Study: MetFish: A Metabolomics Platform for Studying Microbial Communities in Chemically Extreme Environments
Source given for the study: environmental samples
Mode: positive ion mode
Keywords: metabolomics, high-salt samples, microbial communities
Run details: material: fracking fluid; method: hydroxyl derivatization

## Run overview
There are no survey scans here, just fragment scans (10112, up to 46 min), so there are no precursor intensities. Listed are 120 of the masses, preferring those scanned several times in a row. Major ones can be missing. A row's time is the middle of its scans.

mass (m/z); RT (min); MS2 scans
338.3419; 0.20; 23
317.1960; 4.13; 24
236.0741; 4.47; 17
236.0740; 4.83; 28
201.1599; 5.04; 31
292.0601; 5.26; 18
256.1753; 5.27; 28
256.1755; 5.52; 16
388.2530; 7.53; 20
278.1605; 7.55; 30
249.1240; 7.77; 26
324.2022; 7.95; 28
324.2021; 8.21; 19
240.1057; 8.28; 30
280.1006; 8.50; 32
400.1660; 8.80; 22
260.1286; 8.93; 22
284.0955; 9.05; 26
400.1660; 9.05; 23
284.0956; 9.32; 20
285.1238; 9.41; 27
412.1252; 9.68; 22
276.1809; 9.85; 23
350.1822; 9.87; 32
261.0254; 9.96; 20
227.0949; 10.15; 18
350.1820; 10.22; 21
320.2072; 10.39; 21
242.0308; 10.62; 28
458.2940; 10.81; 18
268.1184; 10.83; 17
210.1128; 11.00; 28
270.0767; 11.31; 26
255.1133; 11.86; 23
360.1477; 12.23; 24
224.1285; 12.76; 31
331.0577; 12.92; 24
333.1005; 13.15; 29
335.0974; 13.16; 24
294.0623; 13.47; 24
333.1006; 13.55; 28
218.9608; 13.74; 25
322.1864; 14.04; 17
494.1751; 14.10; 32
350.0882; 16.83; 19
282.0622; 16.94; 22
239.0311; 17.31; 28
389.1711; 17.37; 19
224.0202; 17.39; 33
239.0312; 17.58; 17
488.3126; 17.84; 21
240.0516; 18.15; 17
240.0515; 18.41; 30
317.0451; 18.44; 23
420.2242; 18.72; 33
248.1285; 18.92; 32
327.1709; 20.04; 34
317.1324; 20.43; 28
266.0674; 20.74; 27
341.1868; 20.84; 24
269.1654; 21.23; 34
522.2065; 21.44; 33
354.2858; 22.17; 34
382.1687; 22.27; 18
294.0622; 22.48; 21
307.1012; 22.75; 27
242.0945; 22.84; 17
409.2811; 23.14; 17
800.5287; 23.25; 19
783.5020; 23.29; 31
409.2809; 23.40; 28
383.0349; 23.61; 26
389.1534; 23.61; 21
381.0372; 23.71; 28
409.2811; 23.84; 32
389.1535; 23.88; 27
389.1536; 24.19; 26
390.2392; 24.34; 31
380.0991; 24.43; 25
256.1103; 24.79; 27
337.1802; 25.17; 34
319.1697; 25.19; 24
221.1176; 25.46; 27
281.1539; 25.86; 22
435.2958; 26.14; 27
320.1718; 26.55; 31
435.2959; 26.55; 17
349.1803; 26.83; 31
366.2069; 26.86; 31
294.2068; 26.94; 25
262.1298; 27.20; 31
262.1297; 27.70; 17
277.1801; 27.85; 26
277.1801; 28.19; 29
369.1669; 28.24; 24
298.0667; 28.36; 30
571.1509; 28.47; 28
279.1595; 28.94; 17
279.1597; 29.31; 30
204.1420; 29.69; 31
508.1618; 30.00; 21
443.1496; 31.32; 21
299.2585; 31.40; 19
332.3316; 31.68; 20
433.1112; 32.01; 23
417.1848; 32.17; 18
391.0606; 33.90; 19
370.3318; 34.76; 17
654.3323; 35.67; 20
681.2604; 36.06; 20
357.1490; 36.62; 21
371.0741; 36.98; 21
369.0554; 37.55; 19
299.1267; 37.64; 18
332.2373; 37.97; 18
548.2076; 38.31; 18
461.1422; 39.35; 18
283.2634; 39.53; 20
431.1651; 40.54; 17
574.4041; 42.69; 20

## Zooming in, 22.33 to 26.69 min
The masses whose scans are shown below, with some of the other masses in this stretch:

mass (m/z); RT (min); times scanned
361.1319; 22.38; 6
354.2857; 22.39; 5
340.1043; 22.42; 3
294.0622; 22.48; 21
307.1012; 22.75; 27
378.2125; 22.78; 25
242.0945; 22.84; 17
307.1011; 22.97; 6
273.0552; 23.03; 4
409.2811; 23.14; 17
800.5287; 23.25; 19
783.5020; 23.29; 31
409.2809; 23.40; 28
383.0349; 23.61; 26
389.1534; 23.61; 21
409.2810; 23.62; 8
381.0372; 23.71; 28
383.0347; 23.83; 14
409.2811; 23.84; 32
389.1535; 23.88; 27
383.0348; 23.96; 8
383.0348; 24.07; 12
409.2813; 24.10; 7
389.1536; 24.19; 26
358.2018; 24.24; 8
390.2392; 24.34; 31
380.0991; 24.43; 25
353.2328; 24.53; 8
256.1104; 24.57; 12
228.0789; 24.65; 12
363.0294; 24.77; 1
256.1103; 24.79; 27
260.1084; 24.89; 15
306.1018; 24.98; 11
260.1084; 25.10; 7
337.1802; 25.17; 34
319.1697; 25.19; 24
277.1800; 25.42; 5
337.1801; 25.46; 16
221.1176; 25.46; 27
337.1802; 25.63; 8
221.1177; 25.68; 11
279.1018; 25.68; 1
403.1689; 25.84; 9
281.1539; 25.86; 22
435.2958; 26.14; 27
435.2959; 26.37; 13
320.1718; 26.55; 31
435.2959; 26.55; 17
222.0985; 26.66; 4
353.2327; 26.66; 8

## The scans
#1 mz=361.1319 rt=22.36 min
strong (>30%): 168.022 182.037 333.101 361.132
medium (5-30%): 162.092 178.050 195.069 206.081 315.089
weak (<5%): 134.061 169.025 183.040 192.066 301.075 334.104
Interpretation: Ion C19H22ClN2O3+, likely [M+H]+ of C19H21ClN2O3; structure open. Class: Benzene and substituted derivatives.
Chance of each structure for C19H21ClN2O3 [M+H]+:
  CCOC(=O)c1ccc(N(C)C(=O)c2ccc(N(C)C)c(Cl)c2)cc1 (in silico), p=16%
  not listed, p=84%
Annotated peaks:
  134.061: C8H8NO+
  162.092: C10H12NO+ (loss of C9H10ClNO2)
  168.022: C8H7ClNO+ (loss of C11H15NO2)
  178.050: C9H8NO3+ (loss of C10H14ClN)
  182.037: C9H9ClNO+ (loss of C10H13NO2)
  195.069: C10H12ClN2+ (loss of C9H10O3)
  206.081: C11H12NO3+ (loss of C8H10ClN)
  333.101: C17H18ClN2O3+ (loss of C2H4)
  361.132: C19H22ClN2O3+ (precursor)

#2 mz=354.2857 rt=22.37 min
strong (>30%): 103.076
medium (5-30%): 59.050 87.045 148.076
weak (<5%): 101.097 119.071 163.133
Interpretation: Ion C17H40NO6+, likely [M+NH4]+ of C17H36O6; structure open. Class: Organooxygen compounds.
Chance of each structure for C17H36O6 [M+NH4]+:
  CCCCOCCOCCOCOCCOCCOCCCC, p=25%
  not listed, p=75%
Annotated peaks:
  59.050: C3H7O+
  87.045: C4H7O2+
  101.097: C6H13O+
  103.076: C5H11O2+
  119.071: C5H11O3+

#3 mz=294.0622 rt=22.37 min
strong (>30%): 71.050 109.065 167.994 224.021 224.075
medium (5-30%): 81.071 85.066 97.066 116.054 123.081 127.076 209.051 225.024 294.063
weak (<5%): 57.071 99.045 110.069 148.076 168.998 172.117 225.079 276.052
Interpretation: Ion C14H16NO2S2+, likely [M+H]+ of C14H15NO2S2; structure open. Class: Benzothiazoles.
Annotated peaks:
  57.071: C4H9+
  71.050: C4H7O+
  81.071: C6H9+
  85.066: C5H9O+
  97.066: C6H9O+ (loss of C8H7NOS2)
  109.065: C7H9O+ (loss of C7H7NOS2)
  116.054: C5H10NS+ (loss of C9H6O2S)
  123.081: C8H11O+ (loss of C6H5NOS2)
  127.076: C7H11O2+ (loss of C7H5NS2)
  148.076: C9H10NO+ (loss of C5H6OS2)
  167.994: C7H6NS2+ (loss of C7H10O2)
  209.051: C10H11NO2S+•
  224.021: C10H10NOS2+ (loss of C4H6O)
  224.075: C11H14NO2S+ (loss of C3H2S)
  294.063: C14H16NO2S2+ (precursor)

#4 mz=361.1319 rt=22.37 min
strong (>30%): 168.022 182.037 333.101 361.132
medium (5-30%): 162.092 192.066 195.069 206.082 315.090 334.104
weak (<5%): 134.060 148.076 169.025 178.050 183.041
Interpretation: Ion C19H22ClN2O3+, likely [M+H]+ of C19H21ClN2O3; structure open. Class: Benzene and substituted derivatives.
Chance of each structure for C19H21ClN2O3 [M+H]+:
  CCOC(=O)c1ccc(N(C)C(=O)c2ccc(N(C)C)c(Cl)c2)cc1 (in silico), p=16%
  not listed, p=84%
Annotated peaks:
  134.060: C8H8NO+
  162.092: C10H12NO+ (loss of C9H10ClNO2)
  168.022: C8H7ClNO+ (loss of C11H15NO2)
  178.050: C9H8NO3+ (loss of C10H14ClN)
  182.037: C9H9ClNO+ (loss of C10H13NO2)
  192.066: C10H10NO3+ (loss of C9H12ClN)
  195.069: C10H12ClN2+ (loss of C9H10O3)
  206.082: C11H12NO3+ (loss of C8H10ClN)
  315.090: C17H16ClN2O2+ (loss of C2H6O)
  333.101: C17H18ClN2O3+ (loss of C2H4)
  361.132: C19H22ClN2O3+ (precursor)

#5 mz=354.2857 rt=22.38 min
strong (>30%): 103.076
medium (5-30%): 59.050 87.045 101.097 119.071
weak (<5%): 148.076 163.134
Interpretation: Ion C17H40NO6+, likely [M+NH4]+ of C17H36O6; structure open. Class: Organooxygen compounds.
Chance of each structure for C17H36O6 [M+NH4]+:
  CCCCOCCOCCOCOCCOCCOCCCC, p=25%
  not listed, p=75%
Annotated peaks:
  59.050: C3H7O+
  87.045: C4H7O2+
  101.097: C6H13O+
  103.076: C5H11O2+
  119.071: C5H11O3+

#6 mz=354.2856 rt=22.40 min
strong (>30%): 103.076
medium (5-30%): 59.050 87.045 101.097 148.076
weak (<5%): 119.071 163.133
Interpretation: Ion C17H40NO6+, likely [M+NH4]+ of C17H36O6; structure open. Class: Organooxygen compounds.
Chance of each structure for C17H36O6 [M+NH4]+:
  CCCCOCCOCCOCOCCOCCOCCCC, p=25%
  not listed, p=75%
Annotated peaks:
  59.050: C3H7O+
  87.045: C4H7O2+
  101.097: C6H13O+
  103.076: C5H11O2+

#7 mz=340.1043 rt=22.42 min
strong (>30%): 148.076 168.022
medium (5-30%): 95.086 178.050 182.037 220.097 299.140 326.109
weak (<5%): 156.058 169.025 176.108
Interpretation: By mass alone: 95.086 C7H11+. Ranked ion formulas (unconfirmed): C15H18NO8+, score 0.49; C16H22NO3S2+, score 0.10. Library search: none.

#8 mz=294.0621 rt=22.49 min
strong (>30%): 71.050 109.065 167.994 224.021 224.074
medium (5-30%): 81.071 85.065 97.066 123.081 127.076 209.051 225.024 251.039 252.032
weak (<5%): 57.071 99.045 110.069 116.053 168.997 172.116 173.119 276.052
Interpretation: Ion C14H16NO2S2+, likely [M+H]+ of C14H15NO2S2; structure open.
Annotated peaks:
  71.050: C4H7O+
  81.071: C6H9+
  85.065: C5H9O+
  97.066: C6H9O+ (loss of C8H7NOS2)
  109.065: C7H9O+ (loss of C7H7NOS2)
  116.053: C5H10NS+ (loss of C9H6O2S)
  123.081: C8H11O+ (loss of C6H5NOS2)
  127.076: C7H11O2+ (loss of C7H5NS2)
  167.994: C7H6NS2+ (loss of C7H10O2)
  209.051: C10H11NO2S+•
  224.021: C10H10NOS2+ (loss of C4H6O)
  224.074: C11H14NO2S+ (loss of C3H2S)
  276.052: C14H14NOS2+ (loss of H2O)

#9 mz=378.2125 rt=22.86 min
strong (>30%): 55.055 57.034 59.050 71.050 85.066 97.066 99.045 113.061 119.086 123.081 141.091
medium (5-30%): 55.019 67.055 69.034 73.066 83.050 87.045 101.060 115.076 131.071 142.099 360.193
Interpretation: The ion is C17H32NO8+.
Chance of each structure for C17H28O8 [M+NH4]+:
  C(OCC(COCC1CO1)(COCC1CO1)COCC1CO1)C1CO1, p=17%
  not listed, p=83%
Annotated peaks:
  55.019: C3H3O+
  55.055: C4H7+
  57.034: C3H5O+
  59.050: C3H7O+
  67.055: C5H7+
  69.034: C4H5O+
  71.050: C4H7O+
  73.066: C4H9O+
  83.050: C5H7O+
  85.066: C5H9O+
  87.045: C4H7O2+
  97.066: C6H9O+
  99.045: C5H7O2+
  101.060: C5H9O2+
  113.061: C6H9O2+
  115.076: C6H11O2+
  119.086: C9H11+
  123.081: C8H11O+
  131.071: C6H11O3+
  141.091: C8H13O2+

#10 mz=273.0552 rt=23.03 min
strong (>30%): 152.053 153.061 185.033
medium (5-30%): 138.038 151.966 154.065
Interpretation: Ion C11H17N2S3+, likely [M+H]+ of C11H16N2S3; structure open.
Chance of each structure for C11H16N2S3 [M+H]+:
  CN(C)C(=S)SSc1ccc(N(C)C)cc1 (in silico), p=22%
  not listed, p=78%
Annotated peaks:
  138.038: C7H8NS+ (loss of C4H9NS2)
  151.966: C3H6NS3+ (loss of C8H11N)
  152.053: C8H10NS+ (loss of C3H7NS2)
  153.061: C8H11NS+•
  185.033: C8H11NS2+•

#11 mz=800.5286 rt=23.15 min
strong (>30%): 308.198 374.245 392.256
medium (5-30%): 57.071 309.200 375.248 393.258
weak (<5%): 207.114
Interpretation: Ion C42H70N7O8+, likely [2M+NH4]+ of C21H33N3O4; structure open. Another ion of the same compound would help confirm this.
Annotated peaks:
  57.071: C4H9+

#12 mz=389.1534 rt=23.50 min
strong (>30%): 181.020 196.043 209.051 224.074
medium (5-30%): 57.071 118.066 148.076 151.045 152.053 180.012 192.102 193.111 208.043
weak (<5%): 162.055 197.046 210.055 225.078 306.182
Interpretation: By mass alone: 118.066 C8H8N+, 57.071 C4H9+. No confident formula. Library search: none.

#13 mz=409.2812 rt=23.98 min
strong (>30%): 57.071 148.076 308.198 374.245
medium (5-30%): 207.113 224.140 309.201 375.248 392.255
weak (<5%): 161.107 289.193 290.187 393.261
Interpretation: Tentative composition C21H37N4O4+.
Annotated peaks:
  57.071: C4H9+
  148.076: C9H10NO+
  207.113: C11H15N2O2+
  289.193: C17H25N2O2+ (loss of C4H12N2O2)
  308.198: C16H26N3O3+ (loss of C5H11NO)
  374.245: C21H32N3O3+ (loss of H2O + NH3)
  392.255: C21H34N3O4+ (loss of NH3)

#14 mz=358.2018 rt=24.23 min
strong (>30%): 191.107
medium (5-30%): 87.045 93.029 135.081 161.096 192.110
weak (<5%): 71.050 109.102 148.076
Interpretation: Bisphenol A diglycidyl ether, CC(C)(c1ccc(OCC2CO2)cc1)c1ccc(OCC2CO2)cc1 or a close isomer (C21H24O4, [M+NH4]+). Class: Benzene and substituted derivatives.
Chance of each structure for C21H24O4 [M+NH4]+:
  Bisphenol A diglycidyl ether, CC(C)(c1ccc(OCC2CO2)cc1)c1ccc(OCC2CO2)cc1, p=44%
  not listed, p=56%
Annotated peaks:
  87.045: C4H7O2+
  135.081: C9H11O+
  161.096: C11H13O+ (loss of C10H15NO3)
  191.107: C12H15O2+ (loss of C9H13NO2)

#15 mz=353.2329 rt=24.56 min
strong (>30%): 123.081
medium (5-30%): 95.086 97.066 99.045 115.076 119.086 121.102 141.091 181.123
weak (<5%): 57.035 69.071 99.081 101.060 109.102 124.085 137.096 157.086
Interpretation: Ion C20H33O5+, likely [M+H]+ of C20H32O5; structure open.
Annotated peaks:
  57.035: C3H5O+
  95.086: C7H11+
  97.066: C6H9O+
  99.045: C5H7O2+
  101.060: C5H9O2+
  109.102: C8H13+
  115.076: C6H11O2+
  119.086: C9H11+
  121.102: C9H13+
  123.081: C8H11O+
  137.096: C9H13O+
  141.091: C8H13O2+
  181.123: C11H17O2+ (loss of C9H16O3)

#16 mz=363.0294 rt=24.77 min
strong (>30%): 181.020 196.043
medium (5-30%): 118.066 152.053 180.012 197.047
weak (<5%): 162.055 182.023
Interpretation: Ion C16H15N2O2S3+, likely [M+H]+ of C16H14N2O2S3; structure open. Class: Benzothiazoles.
Chance of each structure for C16H14N2O2S3 [M+H]+:
  CN(C)c1cc(C(=O)O)ccc1SSc1nc2ccccc2s1 (in silico), p=9%
  CN(C)c1ccc(C(=O)O)cc1SSc1nc2ccccc2s1 (in silico), p=8%
  not listed, p=83%
Annotated peaks:
  118.066: C8H8N+
  152.053: C8H10NS+
  162.055: C9H8NO2+
  180.012: C8H6NO2S+ (loss of C8H9NS2)
  181.020: C8H7NO2S+•
  196.043: C9H10NO2S+ (loss of C7H5NS2)

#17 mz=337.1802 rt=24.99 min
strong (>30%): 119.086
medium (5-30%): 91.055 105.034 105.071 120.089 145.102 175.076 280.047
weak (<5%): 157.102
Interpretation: Tentative composition C22H25O3+.
Annotated peaks:
  91.055: C7H7+
  105.034: C7H5O+
  105.071: C8H9+
  119.086: C9H11+
  145.102: C11H13+ (loss of C11H12O3)
  157.102: C12H13+ (loss of C10H12O3)
  175.076: C11H11O2+ (loss of C11H14O)

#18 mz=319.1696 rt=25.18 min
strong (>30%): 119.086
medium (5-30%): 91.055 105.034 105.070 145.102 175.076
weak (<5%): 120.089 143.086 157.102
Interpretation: The ion is C22H23O2+.
Annotated peaks:
  91.055: C7H7+
  105.034: C7H5O+
  105.070: C8H9+
  119.086: C9H11+
  145.102: C11H13+ (loss of C11H10O2)
  157.102: C12H13+ (loss of C10H10O2)
  175.076: C11H11O2+ (loss of C11H12)

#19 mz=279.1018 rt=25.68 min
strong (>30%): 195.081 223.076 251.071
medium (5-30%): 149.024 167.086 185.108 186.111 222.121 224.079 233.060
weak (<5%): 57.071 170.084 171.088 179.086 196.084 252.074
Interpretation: Ion C18H15O3+, likely [M+H]+ of C18H14O3; structure open.
Chance of each structure for C18H14O3 [M+H]+:
  2-ethoxy-3-phenylnaphthalene-1,4-dione, CCOC1=C(c2ccccc2)C(=O)c2ccccc2C1=O, p=18%
  2-ethoxy-6-phenylnaphthalene-1,4-dione, CCOC1=CC(=O)c2cc(-c3ccccc3)ccc2C1=O, p=12%
  2-(4-ethoxyphenyl)naphthalene-1,4-dione, CCOc1ccc(C2=CC(=O)c3ccccc3C2=O)cc1, p=5%
  2-ethoxy-5-phenylnaphthalene-1,4-dione, CCOC1=CC(=O)c2c(cccc2-c2ccccc2)C1=O, p=3%
  not listed, p=62%
Annotated peaks:
  149.024: C8H5O3+ (loss of C10H10)
  167.086: C13H11+ (loss of C5H4O3)
  179.086: C14H11+ (loss of C4H4O3)
  195.081: C14H11O+ (loss of C4H4O2)
  223.076: C15H11O2+ (loss of C3H4O)
  233.060: C16H9O2+ (loss of C2H6O)
  251.071: C16H11O3+ (loss of C2H4)

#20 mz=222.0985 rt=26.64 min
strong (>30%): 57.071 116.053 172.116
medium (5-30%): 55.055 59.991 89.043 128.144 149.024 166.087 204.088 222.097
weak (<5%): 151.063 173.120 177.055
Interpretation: [M+H]+ of C9H19NOS2; a weak lead is hydroxy N,N-dibutylcarbamodithioate, CCCCN(CCCC)C(=S)SO or something close to it. Class: Organonitrogen compounds.
Chance of each structure for C9H19NOS2 [M+H]+:
  hydroxy N,N-dibutylcarbamodithioate, CCCCN(CCCC)C(=S)SO, p=35%
  not listed, p=65%
Annotated peaks:
  55.055: C4H7+ (loss of C5H13NOS2)
  57.071: C4H9+ (loss of C5H11NOS2)
  59.991: CH2NS+ (loss of C8H18OS)
  89.043: C4H9S+ (loss of C5H11NOS)
  116.053: C5H10NS+ (loss of C4H10OS)
  128.144: C8H18N+ (loss of CH2OS2)
  172.116: C9H18NS+ (loss of H2OS)
  204.088: C9H18NS2+ (loss of H2O)
  222.097: C9H20NOS2+ (precursor)

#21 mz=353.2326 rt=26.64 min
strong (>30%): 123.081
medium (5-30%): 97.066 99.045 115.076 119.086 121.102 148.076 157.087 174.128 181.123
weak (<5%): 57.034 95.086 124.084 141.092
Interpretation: Ion C20H33O5+, likely [M+H]+ of C20H32O5; structure open.
Annotated peaks:
  95.086: C7H11+
  97.066: C6H9O+
  99.045: C5H7O2+
  115.076: C6H11O2+
  119.086: C9H11+
  121.102: C9H13+
  123.081: C8H11O+
  141.092: C8H13O2+
  157.087: C8H13O3+ (loss of C12H20O2)
  181.123: C11H17O2+ (loss of C9H16O3)

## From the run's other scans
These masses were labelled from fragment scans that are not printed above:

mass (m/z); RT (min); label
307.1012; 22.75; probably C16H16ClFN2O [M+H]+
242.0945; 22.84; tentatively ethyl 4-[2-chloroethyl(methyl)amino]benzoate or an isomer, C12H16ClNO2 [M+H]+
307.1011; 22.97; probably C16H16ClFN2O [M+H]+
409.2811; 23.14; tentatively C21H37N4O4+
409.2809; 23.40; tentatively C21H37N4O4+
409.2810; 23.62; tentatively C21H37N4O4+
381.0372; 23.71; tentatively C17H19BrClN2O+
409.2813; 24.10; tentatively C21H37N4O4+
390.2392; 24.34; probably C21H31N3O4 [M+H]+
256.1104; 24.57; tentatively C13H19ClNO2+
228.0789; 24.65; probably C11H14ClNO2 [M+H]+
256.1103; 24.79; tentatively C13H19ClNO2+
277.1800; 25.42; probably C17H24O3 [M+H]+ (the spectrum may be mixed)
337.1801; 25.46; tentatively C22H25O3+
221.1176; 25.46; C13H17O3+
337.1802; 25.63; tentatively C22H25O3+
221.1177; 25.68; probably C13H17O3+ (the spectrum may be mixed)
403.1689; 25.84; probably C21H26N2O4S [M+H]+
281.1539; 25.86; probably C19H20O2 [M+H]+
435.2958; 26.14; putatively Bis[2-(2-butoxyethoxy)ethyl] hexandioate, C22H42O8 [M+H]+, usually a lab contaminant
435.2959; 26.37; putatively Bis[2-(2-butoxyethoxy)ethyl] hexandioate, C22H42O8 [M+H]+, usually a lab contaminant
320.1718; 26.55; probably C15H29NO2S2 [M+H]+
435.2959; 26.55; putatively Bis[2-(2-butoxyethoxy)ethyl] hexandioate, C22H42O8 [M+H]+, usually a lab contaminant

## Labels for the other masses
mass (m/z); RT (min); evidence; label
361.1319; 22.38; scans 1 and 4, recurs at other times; probably C19H21ClN2O3 [M+H]+ (perhaps background, or a peak's tail)
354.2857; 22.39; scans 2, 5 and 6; probably C17H36O6 [M+NH4]+
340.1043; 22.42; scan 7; not assigned
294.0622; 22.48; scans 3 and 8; probably C14H15NO2S2 [M+H]+
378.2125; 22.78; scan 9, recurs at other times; C17H32NO8+ (perhaps background, or a peak's tail)
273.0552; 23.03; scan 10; probably C11H16N2S3 [M+H]+
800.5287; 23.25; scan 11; probably C21H33N3O4 [2M+NH4]+
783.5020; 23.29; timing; probably [2M+H]+ of the molecule that gives 800.5287 (C21H33N3O4)
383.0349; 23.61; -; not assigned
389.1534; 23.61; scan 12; not assigned
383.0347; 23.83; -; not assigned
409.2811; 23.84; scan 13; tentatively C21H37N4O4+
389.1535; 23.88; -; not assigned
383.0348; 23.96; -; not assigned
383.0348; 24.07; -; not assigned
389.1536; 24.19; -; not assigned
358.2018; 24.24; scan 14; Bisphenol A diglycidyl ether or an isomer, C21H24O4 [M+NH4]+, usually a lab contaminant
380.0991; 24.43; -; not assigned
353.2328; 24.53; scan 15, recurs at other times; probably C20H32O5 [M+H]+ (perhaps background, or a peak's tail)
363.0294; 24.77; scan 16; probably C16H14N2O2S3 [M+H]+
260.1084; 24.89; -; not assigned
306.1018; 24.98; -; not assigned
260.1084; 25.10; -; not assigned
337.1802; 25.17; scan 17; tentatively C22H25O3+
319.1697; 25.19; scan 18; C22H23O2+
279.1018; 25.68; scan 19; probably C18H14O3 [M+H]+
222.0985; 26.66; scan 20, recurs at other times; tentatively hydroxy N,N-dibutylcarbamodithioate or an isomer, C9H19NOS2 [M+H]+, usually a lab contaminant (perhaps background, or a peak's tail)
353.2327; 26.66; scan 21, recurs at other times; probably C20H32O5 [M+H]+ (perhaps background, or a peak's tail)

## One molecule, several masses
- At 23.25 min, 2 masses probably come from one molecule, C21H33N3O4: 800.5287 [2M+NH4]+ and 783.5020 [2M+H]+.